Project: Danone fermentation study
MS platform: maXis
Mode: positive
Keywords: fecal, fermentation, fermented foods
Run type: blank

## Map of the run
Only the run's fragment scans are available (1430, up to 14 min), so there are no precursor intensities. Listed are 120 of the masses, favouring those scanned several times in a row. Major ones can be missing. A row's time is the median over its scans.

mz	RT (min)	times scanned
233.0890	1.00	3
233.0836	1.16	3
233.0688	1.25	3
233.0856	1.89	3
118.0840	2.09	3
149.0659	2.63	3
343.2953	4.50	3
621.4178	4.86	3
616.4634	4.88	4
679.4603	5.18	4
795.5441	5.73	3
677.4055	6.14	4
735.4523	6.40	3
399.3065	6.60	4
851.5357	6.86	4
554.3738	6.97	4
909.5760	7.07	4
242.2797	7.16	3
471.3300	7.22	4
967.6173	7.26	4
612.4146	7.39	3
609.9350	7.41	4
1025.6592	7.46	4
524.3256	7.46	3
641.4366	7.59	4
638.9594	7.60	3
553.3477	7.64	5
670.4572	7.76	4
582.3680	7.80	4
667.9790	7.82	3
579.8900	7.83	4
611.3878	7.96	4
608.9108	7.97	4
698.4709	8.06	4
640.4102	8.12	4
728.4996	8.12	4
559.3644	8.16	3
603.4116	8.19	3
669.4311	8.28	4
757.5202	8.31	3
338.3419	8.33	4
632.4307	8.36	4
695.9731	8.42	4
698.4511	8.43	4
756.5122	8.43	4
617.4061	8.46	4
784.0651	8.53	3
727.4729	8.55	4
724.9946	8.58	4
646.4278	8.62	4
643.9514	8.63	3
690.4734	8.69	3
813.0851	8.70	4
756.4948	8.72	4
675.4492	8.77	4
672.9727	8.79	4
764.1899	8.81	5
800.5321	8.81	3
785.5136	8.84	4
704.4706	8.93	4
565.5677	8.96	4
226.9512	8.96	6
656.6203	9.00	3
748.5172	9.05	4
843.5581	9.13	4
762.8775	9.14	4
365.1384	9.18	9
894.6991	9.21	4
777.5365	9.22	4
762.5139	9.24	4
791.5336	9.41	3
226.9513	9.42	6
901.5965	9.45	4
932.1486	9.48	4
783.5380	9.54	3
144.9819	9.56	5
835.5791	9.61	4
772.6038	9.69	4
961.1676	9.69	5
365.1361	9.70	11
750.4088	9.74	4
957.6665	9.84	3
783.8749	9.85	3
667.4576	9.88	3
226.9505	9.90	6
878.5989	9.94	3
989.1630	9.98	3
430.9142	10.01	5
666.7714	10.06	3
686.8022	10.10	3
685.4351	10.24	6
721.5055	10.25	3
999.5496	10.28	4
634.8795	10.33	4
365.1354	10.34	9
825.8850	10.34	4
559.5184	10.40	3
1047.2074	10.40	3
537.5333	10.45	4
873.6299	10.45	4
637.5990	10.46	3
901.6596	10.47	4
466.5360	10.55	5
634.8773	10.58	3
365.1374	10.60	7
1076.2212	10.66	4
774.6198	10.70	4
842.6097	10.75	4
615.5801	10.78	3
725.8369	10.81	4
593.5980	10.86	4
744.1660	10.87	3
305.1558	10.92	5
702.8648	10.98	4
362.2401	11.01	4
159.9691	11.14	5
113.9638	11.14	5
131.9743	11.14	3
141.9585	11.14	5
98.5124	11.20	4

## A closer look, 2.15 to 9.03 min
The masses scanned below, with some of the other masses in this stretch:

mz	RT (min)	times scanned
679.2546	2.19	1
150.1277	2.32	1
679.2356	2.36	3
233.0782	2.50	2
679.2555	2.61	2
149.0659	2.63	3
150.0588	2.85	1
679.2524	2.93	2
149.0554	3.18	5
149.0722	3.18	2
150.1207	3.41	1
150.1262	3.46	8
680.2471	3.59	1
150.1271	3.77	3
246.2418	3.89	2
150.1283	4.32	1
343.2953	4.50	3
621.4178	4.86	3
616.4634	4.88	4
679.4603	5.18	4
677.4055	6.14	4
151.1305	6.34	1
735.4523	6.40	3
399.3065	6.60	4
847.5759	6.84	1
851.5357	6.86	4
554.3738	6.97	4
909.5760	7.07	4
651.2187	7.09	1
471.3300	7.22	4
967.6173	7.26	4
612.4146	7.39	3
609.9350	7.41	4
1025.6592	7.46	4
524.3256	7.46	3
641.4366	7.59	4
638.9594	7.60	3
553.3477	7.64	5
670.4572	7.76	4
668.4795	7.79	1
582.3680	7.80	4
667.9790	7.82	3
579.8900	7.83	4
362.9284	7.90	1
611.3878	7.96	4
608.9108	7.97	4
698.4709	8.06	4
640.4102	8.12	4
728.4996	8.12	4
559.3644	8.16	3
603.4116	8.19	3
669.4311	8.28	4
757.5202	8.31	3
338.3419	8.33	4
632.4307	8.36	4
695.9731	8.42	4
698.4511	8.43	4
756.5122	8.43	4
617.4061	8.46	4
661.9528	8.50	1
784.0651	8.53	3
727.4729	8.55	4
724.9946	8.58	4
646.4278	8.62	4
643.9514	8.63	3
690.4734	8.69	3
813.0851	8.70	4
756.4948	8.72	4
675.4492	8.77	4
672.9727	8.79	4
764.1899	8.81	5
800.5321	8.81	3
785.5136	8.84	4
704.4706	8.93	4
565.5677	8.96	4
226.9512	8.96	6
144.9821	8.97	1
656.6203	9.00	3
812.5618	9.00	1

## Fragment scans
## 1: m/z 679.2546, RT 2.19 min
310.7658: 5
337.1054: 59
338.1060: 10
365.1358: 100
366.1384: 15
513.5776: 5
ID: Tentative formulas, best first: C28H43N2O17+ 0.10.

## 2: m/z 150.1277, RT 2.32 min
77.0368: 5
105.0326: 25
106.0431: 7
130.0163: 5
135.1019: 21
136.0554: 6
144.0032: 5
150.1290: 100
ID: Ion formula probably C10H16N+. A better scan would help confirm this.

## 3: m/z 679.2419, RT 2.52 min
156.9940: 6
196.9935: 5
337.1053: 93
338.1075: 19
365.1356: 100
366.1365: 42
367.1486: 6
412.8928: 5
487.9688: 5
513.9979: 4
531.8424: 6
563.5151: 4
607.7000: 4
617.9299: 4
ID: Tentative formulas, best first: C23H44N4O17P+ 0.12.

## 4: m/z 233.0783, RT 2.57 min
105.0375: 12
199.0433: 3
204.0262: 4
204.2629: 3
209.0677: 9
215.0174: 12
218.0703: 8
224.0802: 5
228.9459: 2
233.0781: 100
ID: Ion formula C11H14NaO4+; adduct and structure open. This ion alone may not settle the call.

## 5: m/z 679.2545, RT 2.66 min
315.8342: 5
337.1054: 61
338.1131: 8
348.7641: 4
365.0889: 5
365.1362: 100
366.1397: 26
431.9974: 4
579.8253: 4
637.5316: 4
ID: Not annotated.

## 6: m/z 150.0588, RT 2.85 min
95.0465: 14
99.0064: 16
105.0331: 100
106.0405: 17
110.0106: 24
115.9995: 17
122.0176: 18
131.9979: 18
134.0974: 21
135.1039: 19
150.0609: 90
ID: Ion formula probably C5H12NO2S+.

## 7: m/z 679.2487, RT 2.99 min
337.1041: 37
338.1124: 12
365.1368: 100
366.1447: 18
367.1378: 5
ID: Ion formula probably C35H35N8O5S+. A better scan would help confirm this.
Annotated peaks:
  338.1124 C18H16N3O4+
Chance of each structure for C35H34N8O5S [M+H]+:
  [C-]#[N+]C(=Cc1cc2c(s1)-c1ccc(N(C)CCOC(=O)NCc3ccc(COc4nc(N)nc5nc[nH]c45)cc3)cc1C2(C)C)C(=O)OC, p=0.13
  COC(=O)C(C#N)=Cc1cc2c(s1)-c1ccc(N(C)CCOC(=O)NCc3ccc(COc4nc(N)nc5nc[nH]c45)cc3)cc1C2(C)C, p=0.07
  something else, p=0.80

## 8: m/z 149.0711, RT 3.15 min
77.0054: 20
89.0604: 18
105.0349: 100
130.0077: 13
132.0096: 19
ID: Ion C8H9N2O+, likely [M+H]+ of C8H8N2O; structure open.

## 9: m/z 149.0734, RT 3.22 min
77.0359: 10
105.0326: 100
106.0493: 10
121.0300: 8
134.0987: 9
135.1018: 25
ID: No confident match or formula.

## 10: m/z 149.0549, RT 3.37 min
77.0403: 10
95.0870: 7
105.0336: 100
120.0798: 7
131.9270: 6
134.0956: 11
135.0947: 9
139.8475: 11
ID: Unknown.

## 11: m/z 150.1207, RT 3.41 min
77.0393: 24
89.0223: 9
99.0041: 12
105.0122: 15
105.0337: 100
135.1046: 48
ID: Unassigned.

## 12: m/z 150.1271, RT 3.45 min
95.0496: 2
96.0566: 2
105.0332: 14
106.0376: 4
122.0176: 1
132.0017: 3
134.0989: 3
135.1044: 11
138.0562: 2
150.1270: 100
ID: Ion formula probably C10H16N+. A better scan would help confirm this.

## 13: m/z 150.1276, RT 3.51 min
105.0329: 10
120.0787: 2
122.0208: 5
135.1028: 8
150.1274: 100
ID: Ion formula C10H16N+; adduct and structure open.

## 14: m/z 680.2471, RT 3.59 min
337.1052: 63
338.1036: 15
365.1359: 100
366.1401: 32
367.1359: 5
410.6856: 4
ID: Ion C35H35N8O5S+, likely [M+H]+ of C35H34N8O5S; structure open. What was isolated is the M+1 isotope of that ion.

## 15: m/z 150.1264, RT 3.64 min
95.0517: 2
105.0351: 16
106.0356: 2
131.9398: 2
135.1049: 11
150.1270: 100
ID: Ion formula probably C10H16N+.

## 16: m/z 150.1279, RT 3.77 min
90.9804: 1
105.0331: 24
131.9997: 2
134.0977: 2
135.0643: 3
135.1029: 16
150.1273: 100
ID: Ion formula probably C10H16N+.

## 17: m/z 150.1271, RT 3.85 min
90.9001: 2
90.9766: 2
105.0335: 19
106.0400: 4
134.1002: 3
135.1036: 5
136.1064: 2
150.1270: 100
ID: Ion formula probably C10H16N+.

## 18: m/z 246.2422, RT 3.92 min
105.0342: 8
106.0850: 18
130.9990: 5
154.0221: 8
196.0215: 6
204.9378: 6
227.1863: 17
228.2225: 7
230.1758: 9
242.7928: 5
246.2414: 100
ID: Ion formula C14H32NO2+; adduct and structure open. A better scan would help confirm this.

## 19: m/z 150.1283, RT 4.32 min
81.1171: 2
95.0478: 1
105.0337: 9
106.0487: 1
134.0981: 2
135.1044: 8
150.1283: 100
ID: Ion formula probably C10H16N+. A better scan would help confirm this.

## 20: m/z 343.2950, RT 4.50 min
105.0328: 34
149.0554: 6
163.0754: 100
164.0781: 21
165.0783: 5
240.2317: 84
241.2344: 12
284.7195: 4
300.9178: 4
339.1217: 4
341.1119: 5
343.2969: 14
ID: Ion formula probably C19H39N2O3+. A better scan would help confirm this.
Annotated peaks:
  105.0328 C7H5O+
  163.0754 C10H11O2+
  240.2317 C15H30NO+
  343.2969 C19H39N2O3+ precursor

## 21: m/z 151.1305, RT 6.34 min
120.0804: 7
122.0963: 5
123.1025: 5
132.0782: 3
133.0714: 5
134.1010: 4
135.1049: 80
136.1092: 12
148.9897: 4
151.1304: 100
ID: Ion formula probably C10H16N+. What was isolated is the M+1 isotope of that ion.

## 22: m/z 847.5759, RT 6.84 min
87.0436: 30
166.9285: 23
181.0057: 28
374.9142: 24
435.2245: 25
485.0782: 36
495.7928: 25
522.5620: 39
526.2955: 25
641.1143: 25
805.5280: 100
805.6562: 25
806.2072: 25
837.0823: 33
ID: Losses from the precursor: C3H6 to 805.5280. By mass alone: 87.0436 C4H7O2+.

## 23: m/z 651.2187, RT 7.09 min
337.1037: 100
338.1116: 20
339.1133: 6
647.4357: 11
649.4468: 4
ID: Tentative formulas, best first: C33H35N2O12+ 0.09.

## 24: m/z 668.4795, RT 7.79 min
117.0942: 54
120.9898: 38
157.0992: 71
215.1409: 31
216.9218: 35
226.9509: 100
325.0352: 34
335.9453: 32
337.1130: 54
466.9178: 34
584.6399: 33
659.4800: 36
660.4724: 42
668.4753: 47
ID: Unknown.

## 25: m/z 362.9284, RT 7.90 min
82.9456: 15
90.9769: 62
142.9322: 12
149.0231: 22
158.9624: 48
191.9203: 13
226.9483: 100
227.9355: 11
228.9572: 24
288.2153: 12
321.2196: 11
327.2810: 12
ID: Likely salt cluster ion.

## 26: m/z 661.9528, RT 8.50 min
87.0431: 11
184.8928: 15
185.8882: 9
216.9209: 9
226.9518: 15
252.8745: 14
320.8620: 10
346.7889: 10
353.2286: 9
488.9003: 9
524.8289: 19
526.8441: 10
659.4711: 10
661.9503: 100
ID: Likely inorganic or metal-containing ion.

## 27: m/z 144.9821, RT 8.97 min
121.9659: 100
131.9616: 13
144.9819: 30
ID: Likely inorganic or metal-containing ion.

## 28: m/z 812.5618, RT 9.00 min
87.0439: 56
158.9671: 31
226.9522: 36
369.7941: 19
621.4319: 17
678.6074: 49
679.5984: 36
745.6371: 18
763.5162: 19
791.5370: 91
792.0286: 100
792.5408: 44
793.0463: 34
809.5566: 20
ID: By mass alone: 87.0439 C4H7O2+.

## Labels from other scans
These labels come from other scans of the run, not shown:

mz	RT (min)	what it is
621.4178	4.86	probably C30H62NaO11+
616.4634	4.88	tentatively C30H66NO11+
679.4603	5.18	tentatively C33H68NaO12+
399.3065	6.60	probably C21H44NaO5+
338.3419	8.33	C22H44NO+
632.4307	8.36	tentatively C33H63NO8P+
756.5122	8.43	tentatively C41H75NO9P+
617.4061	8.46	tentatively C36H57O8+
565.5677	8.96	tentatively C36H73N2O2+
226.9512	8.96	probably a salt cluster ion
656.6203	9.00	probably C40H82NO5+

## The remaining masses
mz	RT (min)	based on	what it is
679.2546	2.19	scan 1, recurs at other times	not assigned (perhaps background, or a peak's tail)
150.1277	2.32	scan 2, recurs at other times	tentatively C10H16N+ (perhaps background, or a peak's tail)
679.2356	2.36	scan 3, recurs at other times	not assigned (perhaps background, or a peak's tail)
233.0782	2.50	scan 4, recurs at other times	probably C11H14NaO4+ (perhaps background, or a peak's tail)
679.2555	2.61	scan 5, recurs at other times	not assigned (perhaps background, or a peak's tail)
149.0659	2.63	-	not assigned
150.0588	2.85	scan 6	tentatively C5H12NO2S+
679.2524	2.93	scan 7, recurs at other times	tentatively C35H35N8O5S+ (perhaps background, or a peak's tail)
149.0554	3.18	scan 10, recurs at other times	not assigned (perhaps background, or a peak's tail)
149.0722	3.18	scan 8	probably C8H8N2O [M+H]+
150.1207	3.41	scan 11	not assigned
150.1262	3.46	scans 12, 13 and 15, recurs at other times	tentatively C10H16N+ (perhaps background, or a peak's tail)
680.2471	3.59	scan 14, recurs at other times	perhaps an isotope peak of C35H35N8O5S+ (perhaps background, or a peak's tail)
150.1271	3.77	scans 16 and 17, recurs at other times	tentatively C10H16N+ (perhaps background, or a peak's tail)
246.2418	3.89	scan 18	probably C14H32NO2+
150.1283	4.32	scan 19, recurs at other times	tentatively C10H16N+ (perhaps background, or a peak's tail)
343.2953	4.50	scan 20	tentatively C19H39N2O3+
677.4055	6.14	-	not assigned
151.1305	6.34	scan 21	perhaps an isotope peak of C10H16N+
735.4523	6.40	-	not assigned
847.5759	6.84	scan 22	not assigned
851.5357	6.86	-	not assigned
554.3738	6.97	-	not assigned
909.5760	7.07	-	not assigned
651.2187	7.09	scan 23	not assigned
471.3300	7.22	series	likely an ethoxylated polymer, in a series with steps of C2H4O
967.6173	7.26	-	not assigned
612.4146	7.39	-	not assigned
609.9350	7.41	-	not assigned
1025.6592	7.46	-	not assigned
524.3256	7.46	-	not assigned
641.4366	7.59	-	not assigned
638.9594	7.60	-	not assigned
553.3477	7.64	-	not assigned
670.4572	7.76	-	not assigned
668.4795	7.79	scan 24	not assigned
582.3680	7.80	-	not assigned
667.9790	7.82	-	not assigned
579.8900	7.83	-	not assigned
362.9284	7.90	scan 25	probably a salt cluster ion
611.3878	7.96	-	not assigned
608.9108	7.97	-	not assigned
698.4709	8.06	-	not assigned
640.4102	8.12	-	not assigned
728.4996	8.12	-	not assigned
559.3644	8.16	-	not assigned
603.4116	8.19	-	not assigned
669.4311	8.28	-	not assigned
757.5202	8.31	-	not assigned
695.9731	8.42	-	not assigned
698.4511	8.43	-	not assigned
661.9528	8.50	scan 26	probably an inorganic or metal-containing ion
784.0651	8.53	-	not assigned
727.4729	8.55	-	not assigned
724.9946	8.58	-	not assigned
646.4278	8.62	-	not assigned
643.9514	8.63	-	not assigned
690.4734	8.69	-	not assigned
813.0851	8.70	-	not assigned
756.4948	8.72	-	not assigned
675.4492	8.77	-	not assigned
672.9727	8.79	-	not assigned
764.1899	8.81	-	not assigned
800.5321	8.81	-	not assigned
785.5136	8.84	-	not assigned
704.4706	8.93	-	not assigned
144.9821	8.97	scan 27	probably an inorganic or metal-containing ion
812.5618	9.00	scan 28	not assigned